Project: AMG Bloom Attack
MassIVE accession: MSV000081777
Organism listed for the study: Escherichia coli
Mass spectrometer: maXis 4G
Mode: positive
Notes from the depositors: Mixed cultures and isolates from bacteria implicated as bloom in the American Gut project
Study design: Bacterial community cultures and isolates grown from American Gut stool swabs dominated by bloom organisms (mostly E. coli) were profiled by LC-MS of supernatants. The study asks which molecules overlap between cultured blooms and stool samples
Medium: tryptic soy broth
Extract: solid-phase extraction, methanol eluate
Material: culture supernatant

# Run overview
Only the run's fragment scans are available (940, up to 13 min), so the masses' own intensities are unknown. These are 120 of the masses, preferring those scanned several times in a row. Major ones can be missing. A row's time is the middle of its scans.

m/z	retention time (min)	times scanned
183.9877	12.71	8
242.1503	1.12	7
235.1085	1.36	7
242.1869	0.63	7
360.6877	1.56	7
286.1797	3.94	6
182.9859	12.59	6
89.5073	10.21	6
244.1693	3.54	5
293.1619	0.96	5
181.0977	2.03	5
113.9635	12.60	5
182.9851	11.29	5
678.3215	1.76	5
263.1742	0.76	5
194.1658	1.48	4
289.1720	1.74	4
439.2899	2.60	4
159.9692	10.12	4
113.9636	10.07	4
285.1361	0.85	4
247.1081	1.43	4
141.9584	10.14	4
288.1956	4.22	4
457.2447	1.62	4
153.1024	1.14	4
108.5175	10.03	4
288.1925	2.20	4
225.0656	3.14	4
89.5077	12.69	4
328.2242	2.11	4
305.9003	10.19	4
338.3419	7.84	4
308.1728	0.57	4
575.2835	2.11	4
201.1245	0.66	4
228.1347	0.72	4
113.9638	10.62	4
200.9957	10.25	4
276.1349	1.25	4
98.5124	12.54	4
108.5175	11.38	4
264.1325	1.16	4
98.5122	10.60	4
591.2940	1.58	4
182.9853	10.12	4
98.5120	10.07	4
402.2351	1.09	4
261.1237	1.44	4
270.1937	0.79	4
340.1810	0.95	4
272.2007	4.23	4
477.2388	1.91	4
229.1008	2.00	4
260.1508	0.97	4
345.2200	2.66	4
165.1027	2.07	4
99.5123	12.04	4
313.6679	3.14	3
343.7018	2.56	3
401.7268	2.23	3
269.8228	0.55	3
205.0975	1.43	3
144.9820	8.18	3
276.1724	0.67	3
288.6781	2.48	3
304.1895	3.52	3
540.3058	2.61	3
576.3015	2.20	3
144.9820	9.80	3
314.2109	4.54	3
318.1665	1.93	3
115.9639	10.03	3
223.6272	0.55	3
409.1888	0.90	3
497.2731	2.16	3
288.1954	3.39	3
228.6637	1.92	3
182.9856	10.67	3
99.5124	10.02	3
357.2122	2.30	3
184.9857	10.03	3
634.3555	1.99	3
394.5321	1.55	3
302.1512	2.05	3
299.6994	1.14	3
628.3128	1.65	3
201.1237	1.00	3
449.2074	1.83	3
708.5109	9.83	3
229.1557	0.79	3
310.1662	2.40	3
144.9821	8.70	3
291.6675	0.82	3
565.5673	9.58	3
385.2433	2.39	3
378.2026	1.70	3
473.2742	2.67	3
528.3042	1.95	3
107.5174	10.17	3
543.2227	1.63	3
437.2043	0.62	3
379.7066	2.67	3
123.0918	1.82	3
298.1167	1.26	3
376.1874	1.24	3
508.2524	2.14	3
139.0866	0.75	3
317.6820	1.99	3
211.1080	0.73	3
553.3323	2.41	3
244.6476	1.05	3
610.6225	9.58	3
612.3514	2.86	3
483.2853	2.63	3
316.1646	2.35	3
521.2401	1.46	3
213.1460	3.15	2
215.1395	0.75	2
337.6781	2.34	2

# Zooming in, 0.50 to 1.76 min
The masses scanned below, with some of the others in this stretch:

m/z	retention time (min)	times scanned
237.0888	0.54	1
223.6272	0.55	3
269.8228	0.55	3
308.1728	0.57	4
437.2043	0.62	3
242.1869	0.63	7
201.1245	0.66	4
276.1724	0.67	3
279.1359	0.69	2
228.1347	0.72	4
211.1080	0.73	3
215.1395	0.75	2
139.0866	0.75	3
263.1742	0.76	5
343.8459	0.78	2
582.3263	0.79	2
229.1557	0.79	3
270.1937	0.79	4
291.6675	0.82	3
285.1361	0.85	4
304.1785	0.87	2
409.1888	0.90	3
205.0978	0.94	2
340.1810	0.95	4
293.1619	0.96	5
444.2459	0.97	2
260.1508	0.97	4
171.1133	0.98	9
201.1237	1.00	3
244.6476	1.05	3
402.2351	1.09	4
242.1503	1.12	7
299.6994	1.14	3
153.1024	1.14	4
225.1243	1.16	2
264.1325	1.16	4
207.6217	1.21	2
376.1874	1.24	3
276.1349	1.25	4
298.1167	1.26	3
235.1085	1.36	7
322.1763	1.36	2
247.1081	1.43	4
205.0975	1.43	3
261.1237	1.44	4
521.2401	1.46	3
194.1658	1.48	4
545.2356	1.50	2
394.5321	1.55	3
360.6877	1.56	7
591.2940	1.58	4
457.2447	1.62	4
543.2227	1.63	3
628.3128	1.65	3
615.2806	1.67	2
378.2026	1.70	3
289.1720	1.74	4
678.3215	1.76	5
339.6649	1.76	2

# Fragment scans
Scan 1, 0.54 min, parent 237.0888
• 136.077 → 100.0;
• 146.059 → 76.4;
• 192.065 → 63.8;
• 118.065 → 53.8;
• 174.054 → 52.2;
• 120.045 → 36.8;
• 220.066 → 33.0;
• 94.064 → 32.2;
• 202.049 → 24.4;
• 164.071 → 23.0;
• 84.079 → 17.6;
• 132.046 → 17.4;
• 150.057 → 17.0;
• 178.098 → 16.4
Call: Reads as calcium adduct ion (CaC7H19NO5+). Estimated probability 0.56.

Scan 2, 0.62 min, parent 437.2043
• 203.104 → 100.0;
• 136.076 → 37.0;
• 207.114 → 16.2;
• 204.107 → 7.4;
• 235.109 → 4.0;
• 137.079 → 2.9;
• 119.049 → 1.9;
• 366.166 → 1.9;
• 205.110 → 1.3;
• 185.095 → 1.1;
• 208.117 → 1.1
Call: Likely formula C20H28N4O7 ([M+H]+, ion C20H29N4O7+). Estimated probability 0.95.
Possible structures for C20H28N4O7 [M+H]+ (probability):
- CC(N)C(=O)NC(Cc1ccc(O)cc1)C(=O)N1CCCC1C(=O)NC(CO)C(=O)O (in silico) (21%)
- none of these (79%)

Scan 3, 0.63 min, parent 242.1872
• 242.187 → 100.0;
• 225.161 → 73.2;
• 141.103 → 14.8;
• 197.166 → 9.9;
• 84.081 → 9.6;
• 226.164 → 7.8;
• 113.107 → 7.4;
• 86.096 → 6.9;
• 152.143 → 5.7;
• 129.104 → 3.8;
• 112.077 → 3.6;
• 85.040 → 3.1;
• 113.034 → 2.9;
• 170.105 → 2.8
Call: Fragment formulas: 225.161 C12H21N2O2+, 141.103 C7H13N2O+. Likely formula C12H23N3O2 ([M+H]+, ion C12H24N3O2+). Estimated probability 0.74.
Possible structures for C12H23N3O2 [M+H]+ (probability):
- 3-(4-aminobutyl)-6-(2-methylpropyl)piperazine-2,5-dione, CC(C)CC1NC(=O)C(CCCCN)NC1=O (40%)
- 3-(4-aminobutyl)-6-[(2S)-butan-2-yl]piperazine-2,5-dione, CCC(C)C1NC(=O)C(CCCCN)NC1=O (in silico) (10%)
- none of these (50%)

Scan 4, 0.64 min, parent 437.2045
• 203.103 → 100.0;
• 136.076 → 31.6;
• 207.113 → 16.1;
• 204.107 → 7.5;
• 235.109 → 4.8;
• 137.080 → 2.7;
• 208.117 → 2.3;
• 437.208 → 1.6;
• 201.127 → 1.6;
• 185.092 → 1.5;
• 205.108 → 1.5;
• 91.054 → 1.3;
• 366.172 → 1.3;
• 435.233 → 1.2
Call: Likely formula C20H28N4O7 ([M+H]+, ion C20H29N4O7+). Estimated probability 0.95. Likely class: Polypeptides.
Possible structures for C20H28N4O7 [M+H]+ (probability):
- CC(N)C(=O)NC(Cc1ccc(O)cc1)C(=O)N1CCCC1C(=O)NC(CO)C(=O)O (in silico) (21%)
- none of these (79%)

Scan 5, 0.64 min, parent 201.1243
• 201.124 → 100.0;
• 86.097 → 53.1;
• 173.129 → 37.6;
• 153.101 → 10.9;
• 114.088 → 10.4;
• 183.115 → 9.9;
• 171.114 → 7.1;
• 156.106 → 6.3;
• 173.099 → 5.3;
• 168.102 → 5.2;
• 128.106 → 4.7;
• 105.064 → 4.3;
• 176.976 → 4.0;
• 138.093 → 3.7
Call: Peaks explained: 173.129 C8H17N2O2+, 153.101 C8H13N2O+, 86.097 C5H12N+. Likely formula C9H16N2O3 ([M+H]+, ion C9H17N2O3+). Estimated probability 0.92.

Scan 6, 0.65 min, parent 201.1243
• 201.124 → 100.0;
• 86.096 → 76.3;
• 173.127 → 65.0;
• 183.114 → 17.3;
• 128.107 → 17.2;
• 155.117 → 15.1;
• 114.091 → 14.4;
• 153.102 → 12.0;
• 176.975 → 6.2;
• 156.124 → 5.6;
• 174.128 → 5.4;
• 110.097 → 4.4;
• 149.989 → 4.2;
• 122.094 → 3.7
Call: Likely formula C9H16N2O3 ([M+H]+, ion C9H17N2O3+). Estimated probability 0.92.

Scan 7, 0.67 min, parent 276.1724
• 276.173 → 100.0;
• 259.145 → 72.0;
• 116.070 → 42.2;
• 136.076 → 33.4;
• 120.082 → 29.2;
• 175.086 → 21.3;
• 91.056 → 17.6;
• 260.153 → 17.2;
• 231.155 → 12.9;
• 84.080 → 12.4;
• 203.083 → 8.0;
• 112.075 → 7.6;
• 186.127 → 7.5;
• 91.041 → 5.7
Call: Assigned product ions: 259.145 C15H19N2O2+, 116.070 C5H10NO2+. The ion is C15H22N3O2+. Estimated probability 1.00. Likely class: Carboxylic acids and derivatives.
Possible structures for C15H21N3O2 [M+H]+ (probability):
- 3-(4-aminobutyl)-6-benzylpiperazine-2,5-dione, NCCCCC1NC(=O)C(Cc2ccccc2)NC1=O (41%)
- none of these (59%)

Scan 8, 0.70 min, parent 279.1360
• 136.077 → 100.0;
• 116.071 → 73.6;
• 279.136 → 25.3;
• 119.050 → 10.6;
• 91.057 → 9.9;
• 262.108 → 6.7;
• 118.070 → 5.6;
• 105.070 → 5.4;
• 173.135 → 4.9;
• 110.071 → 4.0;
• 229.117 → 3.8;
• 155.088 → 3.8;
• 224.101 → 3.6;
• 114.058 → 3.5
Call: [M+H]+ of C14H18N2O4. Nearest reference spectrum tyrosyl-proline, C1(C(=O)O)CCCN1C(=O)C(N)Cc1ccc(O)cc1; the fit is partial, so an isomer is as likely.

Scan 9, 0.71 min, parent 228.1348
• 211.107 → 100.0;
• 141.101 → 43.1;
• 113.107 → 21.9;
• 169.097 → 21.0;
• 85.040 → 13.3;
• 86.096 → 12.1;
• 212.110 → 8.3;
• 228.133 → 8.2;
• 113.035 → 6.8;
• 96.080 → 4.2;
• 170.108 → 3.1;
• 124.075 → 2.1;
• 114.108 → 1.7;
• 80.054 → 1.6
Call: Fragments: 211.107 C10H15N2O3+, 169.097 C8H13N2O2+, 141.101 C7H13N2O+, 113.107 C6H13N2+, 86.096 C5H12N+, 85.040 C3H5N2O+. Likely formula C10H17N3O3 ([M+H]+, ion C10H18N3O3+). Estimated probability 0.90.
Possible structures for C10H17N3O3 [M+H]+ (probability):
- Cordycedipeptide A, CCC(C)C1NC(=O)C(CC(N)=O)NC1=O (39%)
- CC(C)CC1NC(=O)C(CC(N)=O)NC1=O (20%)
- none of these (41%)

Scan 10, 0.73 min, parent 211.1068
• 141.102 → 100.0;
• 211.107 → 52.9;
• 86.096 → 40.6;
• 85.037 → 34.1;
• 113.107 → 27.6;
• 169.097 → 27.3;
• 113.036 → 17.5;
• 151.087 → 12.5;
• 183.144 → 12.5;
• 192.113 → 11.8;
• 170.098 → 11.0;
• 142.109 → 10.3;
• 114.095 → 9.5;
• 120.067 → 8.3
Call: Comes out with scan 9, and together they fit one molecule, C10H17N3O3, as [M+H]+ there and [M+H-NH3]+ here. The ion is then C10H15N2O3+.

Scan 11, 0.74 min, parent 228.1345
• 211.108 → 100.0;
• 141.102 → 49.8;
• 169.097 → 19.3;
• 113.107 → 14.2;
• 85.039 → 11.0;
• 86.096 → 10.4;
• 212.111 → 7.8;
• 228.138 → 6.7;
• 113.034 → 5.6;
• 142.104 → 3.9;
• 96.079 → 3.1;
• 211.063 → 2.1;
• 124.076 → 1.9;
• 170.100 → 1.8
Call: Peaks explained: 211.108 C10H15N2O3+, 169.097 C8H13N2O2+, 141.102 C7H13N2O+, 113.107 C6H13N2+, 86.096 C5H12N+, 85.039 C3H5N2O+. Likely formula C10H17N3O3 ([M+H]+, ion C10H18N3O3+). Estimated probability 0.90. Likely class: Carboxylic acids and derivatives.
Possible structures for C10H17N3O3 [M+H]+ (probability):
- Cordycedipeptide A, CCC(C)C1NC(=O)C(CC(N)=O)NC1=O (39%)
- CC(C)CC1NC(=O)C(CC(N)=O)NC1=O (20%)
- none of these (41%)

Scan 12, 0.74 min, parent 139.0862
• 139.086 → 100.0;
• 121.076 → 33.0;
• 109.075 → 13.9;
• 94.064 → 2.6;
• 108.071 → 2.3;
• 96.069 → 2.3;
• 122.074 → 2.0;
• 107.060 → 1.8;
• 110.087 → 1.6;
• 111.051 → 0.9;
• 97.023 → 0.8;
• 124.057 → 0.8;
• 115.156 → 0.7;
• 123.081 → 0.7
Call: Likely formula C7H10N2O ([M+H]+, ion C7H11N2O+). Estimated probability 0.92.
Possible structures for C7H10N2O [M+H]+ (probability):
- 2-(3-methylpyrazin-2-yl)ethanol, Cc1nccnc1CCO (23%)
- 2-(6-methylpyrazin-2-yl)ethanol, Cc1cncc(CCO)n1 (21%)
- 2-(5-methylpyrazin-2-yl)ethanol, Cc1cnc(CCO)cn1 (5%)
- 3-(2-methyl-1H-imidazol-5-yl)prop-2-en-1-ol, Cc1ncc(C=CCO)[nH]1 (3%)
- none of these (48%)

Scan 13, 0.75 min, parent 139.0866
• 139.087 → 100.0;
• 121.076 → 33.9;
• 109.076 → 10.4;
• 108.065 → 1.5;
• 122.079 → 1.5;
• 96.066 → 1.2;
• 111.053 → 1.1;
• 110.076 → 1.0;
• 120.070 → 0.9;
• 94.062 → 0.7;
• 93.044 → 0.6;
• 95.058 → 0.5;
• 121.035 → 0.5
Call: Likely formula C7H10N2O ([M+H]+, ion C7H11N2O+). Estimated probability 0.93.
Possible structures for C7H10N2O [M+H]+ (probability):
- 2-(3-methylpyrazin-2-yl)ethanol, Cc1nccnc1CCO (24%)
- 2-(6-methylpyrazin-2-yl)ethanol, Cc1cncc(CCO)n1 (21%)
- 2-(5-methylpyrazin-2-yl)ethanol, Cc1cnc(CCO)cn1 (5%)
- 3-(2-methyl-1H-imidazol-5-yl)prop-2-en-1-ol, Cc1ncc(C=CCO)[nH]1 (3%)
- none of these (47%)

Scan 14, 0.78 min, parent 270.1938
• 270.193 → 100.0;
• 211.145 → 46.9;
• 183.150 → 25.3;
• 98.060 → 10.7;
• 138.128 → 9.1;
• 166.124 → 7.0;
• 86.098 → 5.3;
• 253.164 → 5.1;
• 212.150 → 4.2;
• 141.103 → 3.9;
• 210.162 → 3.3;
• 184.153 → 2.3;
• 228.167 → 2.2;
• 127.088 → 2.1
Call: Assigned ions: 253.164 C12H21N4O2+, 211.145 C11H19N2O2+, 183.150 C10H19N2O+, 166.124 C10H16NO+, 138.128 C9H16N+, 98.060 C5H8NO+. Likely formula C12H23N5O2 ([M+H]+, ion C12H24N5O2+). Estimated probability 0.96.
Possible structures for C12H23N5O2 [M+H]+ (probability):
- cyclo(L-Leu-Arg), CC(C)CC1NC(=O)C(CCCNC(=N)N)NC1=O (44%)
- CCC(C)C1NC(=O)C(CCCNC(=N)N)NC1=O (in silico) (7%)
- none of these (49%)

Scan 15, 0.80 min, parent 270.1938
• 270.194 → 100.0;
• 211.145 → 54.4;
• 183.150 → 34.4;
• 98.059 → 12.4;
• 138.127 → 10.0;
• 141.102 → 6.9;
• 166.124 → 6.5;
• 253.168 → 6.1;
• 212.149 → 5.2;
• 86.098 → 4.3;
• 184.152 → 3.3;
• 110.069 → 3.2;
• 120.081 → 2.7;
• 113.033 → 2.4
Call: Likely formula C12H23N5O2 ([M+H]+, ion C12H24N5O2+). Estimated probability 0.96.
Possible structures for C12H23N5O2 [M+H]+ (probability):
- cyclo(L-Leu-Arg), CC(C)CC1NC(=O)C(CCCNC(=N)N)NC1=O (44%)
- CCC(C)C1NC(=O)C(CCCNC(=N)N)NC1=O (in silico) (7%)
- none of these (49%)

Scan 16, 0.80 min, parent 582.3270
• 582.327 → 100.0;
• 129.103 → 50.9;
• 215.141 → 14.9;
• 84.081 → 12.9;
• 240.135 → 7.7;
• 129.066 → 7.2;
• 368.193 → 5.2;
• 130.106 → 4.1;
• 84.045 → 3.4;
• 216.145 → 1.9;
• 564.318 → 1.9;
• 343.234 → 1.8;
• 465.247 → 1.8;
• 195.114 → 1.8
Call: Assigned product ions: 129.103 C6H13N2O+, 129.066 C5H9N2O2+, 84.081 C5H10N+. Likely formula C26H43N7O8 ([M+H]+, ion C26H44N7O8+). Estimated probability 0.99. Likely class: Polypeptides.

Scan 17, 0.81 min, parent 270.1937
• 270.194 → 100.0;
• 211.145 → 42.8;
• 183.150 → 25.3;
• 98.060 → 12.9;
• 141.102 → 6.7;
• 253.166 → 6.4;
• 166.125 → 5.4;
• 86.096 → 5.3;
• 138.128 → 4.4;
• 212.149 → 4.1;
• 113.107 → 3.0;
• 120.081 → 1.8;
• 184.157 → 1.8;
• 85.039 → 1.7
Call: Likely formula C12H23N5O2 ([M+H]+, ion C12H24N5O2+). Estimated probability 0.97.
Possible structures for C12H23N5O2 [M+H]+ (probability):
- cyclo(L-Leu-Arg), CC(C)CC1NC(=O)C(CCCNC(=N)N)NC1=O (44%)
- CCC(C)C1NC(=O)C(CCCNC(=N)N)NC1=O (in silico) (7%)
- none of these (49%)

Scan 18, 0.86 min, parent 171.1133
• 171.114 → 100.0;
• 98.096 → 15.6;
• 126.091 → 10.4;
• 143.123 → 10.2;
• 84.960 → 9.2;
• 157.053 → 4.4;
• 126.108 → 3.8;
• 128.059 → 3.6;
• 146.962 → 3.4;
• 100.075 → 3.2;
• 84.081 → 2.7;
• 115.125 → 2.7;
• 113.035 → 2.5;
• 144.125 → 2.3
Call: Peaks explained: 126.091 C7H12NO+, 100.075 C5H10NO+, 98.096 C6H12N+. Likely formula C8H14N2O2 ([M+H]+, ion C8H15N2O2+). Estimated probability 0.91. Likely class: Carboxylic acids and derivatives.
Possible structures for C8H14N2O2 [M+H]+ (probability):
- Levetiracetam, CCC(C(N)=O)N1CCCC1=O (43%)
- 2-methyl-5-propan-2-yl-2,5-dihydropyrazine-3,6-diol, CC1N=C(O)C(C(C)C)N=C1O (29%)
- 2,5-dimethylpiperazine-1,4-dicarbaldehyde, CC1CN(C=O)C(C)CN1C=O (3%)
- none of these (25%)

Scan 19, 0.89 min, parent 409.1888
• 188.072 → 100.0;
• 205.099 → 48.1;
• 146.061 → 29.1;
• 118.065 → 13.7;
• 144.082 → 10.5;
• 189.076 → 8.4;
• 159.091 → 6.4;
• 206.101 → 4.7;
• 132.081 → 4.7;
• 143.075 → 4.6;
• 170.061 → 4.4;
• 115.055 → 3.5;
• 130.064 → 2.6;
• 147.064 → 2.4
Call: The ion is C22H25N4O4+. Estimated probability 0.99.

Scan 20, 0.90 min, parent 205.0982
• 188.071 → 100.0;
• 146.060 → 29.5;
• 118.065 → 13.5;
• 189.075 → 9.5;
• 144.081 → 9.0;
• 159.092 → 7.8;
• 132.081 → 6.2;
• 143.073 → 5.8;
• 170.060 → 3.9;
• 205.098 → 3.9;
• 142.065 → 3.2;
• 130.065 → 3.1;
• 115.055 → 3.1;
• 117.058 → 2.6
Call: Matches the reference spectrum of Tryptophan. Formula C11H12N2O2, ion [M+H]+, structure NC(Cc1c[nH]c2ccccc12)C(=O)O. The isomer O=C(O)CNCc1c[nH]c2ccccc12 fits about as well.

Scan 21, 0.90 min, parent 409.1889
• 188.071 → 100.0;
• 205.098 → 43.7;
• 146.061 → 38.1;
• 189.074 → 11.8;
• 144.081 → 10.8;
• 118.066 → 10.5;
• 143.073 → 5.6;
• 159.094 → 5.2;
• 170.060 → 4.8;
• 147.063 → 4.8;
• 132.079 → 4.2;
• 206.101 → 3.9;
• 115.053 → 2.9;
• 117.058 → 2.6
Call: Comes out with scan 20, and the two masses fit one molecule, C11H12N2O2, as [M+H]+ there and [2M+H]+ here. The ion is then C22H25N4O4+.

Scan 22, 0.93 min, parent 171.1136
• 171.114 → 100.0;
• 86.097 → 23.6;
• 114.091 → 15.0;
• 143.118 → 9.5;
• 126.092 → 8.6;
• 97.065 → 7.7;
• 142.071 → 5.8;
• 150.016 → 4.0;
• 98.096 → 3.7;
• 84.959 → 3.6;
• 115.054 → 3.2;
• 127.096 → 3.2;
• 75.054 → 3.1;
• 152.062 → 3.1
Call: Likely formula C8H14N2O2 ([M+H]+, ion C8H15N2O2+). Estimated probability 0.95.
Possible structures for C8H14N2O2 [M+H]+ (probability):
- CCC(C)C1NC(=O)CNC1=O (19%)
- 3-(2-methylpropyl)piperazine-2,5-dione, CC(C)CC1NC(=O)CNC1=O (9%)
- 3,3-diethylpiperazine-2,5-dione, CCC1(CC)NC(=O)CNC1=O (5%)
- none of these (67%)

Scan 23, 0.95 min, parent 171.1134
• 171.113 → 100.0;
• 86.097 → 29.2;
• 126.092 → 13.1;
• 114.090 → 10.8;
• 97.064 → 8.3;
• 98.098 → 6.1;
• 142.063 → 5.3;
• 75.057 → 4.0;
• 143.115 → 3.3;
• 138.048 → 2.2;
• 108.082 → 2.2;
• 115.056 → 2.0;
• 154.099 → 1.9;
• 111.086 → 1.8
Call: Fragments: 126.092 C7H12NO+, 114.090 C6H12NO+, 97.064 C6H9O+, 86.097 C5H12N+. Likely formula C8H14N2O2 ([M+H]+, ion C8H15N2O2+). Estimated probability 0.95. Likely class: Carboxylic acids and derivatives.
Possible structures for C8H14N2O2 [M+H]+ (probability):
- CCC(C)C1NC(=O)CNC1=O (12%)
- 3-(2-methylpropyl)piperazine-2,5-dione, CC(C)CC1NC(=O)CNC1=O (11%)
- 3,3-diethylpiperazine-2,5-dione, CCC1(CC)NC(=O)CNC1=O (11%)
- 5,5-diethyl-1,3-diazinane-4,6-dione, CCC1(CC)C(=O)NCNC1=O (5%)
- none of these (61%)

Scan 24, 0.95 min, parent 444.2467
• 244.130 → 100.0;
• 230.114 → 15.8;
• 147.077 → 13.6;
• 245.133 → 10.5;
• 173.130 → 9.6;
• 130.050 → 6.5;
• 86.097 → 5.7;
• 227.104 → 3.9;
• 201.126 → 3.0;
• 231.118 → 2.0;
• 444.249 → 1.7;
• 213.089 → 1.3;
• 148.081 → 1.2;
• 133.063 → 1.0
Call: Likely formula C19H33N5O7 ([M+H]+, ion C19H34N5O7+). Estimated probability 0.99.
Possible structures for C19H33N5O7 [M+H]+ (probability):
- CCC(C)C(NC(=O)C(N)CO)C(=O)N1CCCC1C(=O)NC(CCC(N)=O)C(=O)O (in silico) (13%)
- CC(C)CC(NC(=O)C(N)CO)C(=O)N1CCCC1C(=O)NC(CCC(N)=O)C(=O)O (in silico) (6%)
- none of these (81%)

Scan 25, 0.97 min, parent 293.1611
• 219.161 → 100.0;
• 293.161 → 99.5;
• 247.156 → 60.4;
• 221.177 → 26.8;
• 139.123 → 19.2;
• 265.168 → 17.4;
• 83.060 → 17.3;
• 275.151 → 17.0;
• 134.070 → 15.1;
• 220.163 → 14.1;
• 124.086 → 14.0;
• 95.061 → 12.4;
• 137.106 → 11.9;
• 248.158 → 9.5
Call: Assigned product ions: 247.156 C13H19N4O+, 219.161 C12H19N4+. The ion is C14H21N4O3+. Estimated probability 0.99.
Possible structures for C14H20N4O3 [M+H]+ (probability):
- CC(C)CC1NC=CN(C(Cc2cnc[nH]2)C(=O)O)C1=O (in silico) (10%)
- none of these (90%)

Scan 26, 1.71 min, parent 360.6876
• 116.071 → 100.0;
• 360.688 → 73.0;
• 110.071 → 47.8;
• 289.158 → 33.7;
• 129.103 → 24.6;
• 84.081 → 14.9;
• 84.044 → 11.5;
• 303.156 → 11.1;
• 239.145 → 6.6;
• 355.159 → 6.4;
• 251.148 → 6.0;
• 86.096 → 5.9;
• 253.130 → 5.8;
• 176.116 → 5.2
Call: Low-mass fragments fit 116.071 C5H10NO2+, 86.096 C5H12N+, 84.081 C5H10N+.

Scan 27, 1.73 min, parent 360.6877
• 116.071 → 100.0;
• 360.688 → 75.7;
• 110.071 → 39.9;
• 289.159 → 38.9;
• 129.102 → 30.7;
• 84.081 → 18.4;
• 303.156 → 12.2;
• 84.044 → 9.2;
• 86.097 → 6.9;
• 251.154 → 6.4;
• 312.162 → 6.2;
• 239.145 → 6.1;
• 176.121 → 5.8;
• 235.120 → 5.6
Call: Low-mass fragments fit 116.071 C5H10NO2+, 86.097 C5H12N+, 84.081 C5H10N+.

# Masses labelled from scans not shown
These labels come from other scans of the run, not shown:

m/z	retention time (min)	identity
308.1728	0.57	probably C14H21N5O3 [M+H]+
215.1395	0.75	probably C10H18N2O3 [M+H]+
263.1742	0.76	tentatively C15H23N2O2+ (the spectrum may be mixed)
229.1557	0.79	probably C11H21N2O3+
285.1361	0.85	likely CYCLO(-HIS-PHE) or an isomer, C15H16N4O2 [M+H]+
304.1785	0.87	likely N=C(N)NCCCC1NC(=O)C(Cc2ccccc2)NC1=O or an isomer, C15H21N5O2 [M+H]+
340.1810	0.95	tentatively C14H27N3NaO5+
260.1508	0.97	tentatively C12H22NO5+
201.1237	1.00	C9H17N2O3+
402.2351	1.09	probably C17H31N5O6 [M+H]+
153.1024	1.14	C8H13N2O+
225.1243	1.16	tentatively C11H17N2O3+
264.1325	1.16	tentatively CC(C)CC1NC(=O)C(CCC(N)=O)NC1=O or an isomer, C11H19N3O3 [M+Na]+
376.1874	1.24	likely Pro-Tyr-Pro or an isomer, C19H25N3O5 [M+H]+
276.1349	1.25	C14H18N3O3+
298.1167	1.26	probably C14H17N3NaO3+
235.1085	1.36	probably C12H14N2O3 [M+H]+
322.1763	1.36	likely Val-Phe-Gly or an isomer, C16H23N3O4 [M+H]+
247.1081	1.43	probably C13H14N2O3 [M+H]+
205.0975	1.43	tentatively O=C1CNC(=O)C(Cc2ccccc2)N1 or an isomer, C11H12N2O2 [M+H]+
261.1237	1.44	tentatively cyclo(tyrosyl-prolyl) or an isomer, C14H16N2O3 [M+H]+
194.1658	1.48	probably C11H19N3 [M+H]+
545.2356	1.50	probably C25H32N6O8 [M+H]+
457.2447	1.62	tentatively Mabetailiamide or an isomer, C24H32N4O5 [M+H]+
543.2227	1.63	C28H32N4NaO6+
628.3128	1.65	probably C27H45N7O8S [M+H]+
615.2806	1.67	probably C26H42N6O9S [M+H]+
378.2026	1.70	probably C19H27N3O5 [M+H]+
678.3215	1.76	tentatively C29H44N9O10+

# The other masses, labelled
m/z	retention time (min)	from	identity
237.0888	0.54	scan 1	probably a calcium adduct ion
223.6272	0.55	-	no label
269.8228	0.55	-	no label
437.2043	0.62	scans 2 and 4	probably C20H28N4O7 [M+H]+
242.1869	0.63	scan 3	probably C12H23N3O2 [M+H]+
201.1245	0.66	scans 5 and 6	probably C9H16N2O3 [M+H]+
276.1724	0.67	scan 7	C15H22N3O2+
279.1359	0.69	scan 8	tentatively tyrosyl-proline or an isomer, C14H18N2O4 [M+H]+
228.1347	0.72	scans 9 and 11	probably C10H17N3O3 [M+H]+
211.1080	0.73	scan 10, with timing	probably [M+H-NH3]+ of the molecule that gives 228.1347 (C10H17N3O3)
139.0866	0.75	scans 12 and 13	probably C7H10N2O [M+H]+
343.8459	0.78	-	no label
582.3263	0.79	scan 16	probably C26H43N7O8 [M+H]+
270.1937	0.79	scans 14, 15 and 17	probably C12H23N5O2 [M+H]+
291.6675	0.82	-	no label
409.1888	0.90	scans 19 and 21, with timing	probably [2M+H]+ of the molecule that gives 205.0978 (putatively Tryptophan or an isomer)
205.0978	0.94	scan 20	putatively Tryptophan or an isomer, C11H12N2O2 [M+H]+
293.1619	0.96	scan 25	C14H21N4O3+
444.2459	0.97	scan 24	probably C19H33N5O7 [M+H]+
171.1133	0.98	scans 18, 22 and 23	probably C8H14N2O2 [M+H]+
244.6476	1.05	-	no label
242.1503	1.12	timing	probably [M+H]+ of the molecule that gives 264.1325 (tentatively CC(C)CC1NC(=O)C(CCC(N)=O)NC1=O or an isomer)
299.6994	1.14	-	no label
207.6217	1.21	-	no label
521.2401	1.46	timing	probably [2M+H]+ of the molecule that gives 261.1237 (tentatively cyclo(tyrosyl-prolyl) or an isomer)
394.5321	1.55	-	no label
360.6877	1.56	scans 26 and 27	no label
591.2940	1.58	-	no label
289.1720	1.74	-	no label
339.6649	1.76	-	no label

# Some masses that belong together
- At 0.72 min, 2 masses probably come from one molecule, C10H17N3O3: 228.1347 [M+H]+ and 211.1080 [M+H-NH3]+.
- At 0.94 min, 2 masses probably come from one molecule, putatively Tryptophan or an isomer (C11H12N2O2): 205.0978 [M+H]+ and 409.1888 [2M+H]+.
- At 1.16 min, 2 masses probably come from one molecule, tentatively CC(C)CC1NC(=O)C(CCC(N)=O)NC1=O or an isomer (C11H19N3O3): 264.1325 [M+Na]+ and 242.1503 [M+H]+.
- At 1.44 min, 2 masses probably come from one molecule, tentatively cyclo(tyrosyl-prolyl) or an isomer (C14H16N2O3): 261.1237 [M+H]+ and 521.2401 [2M+H]+.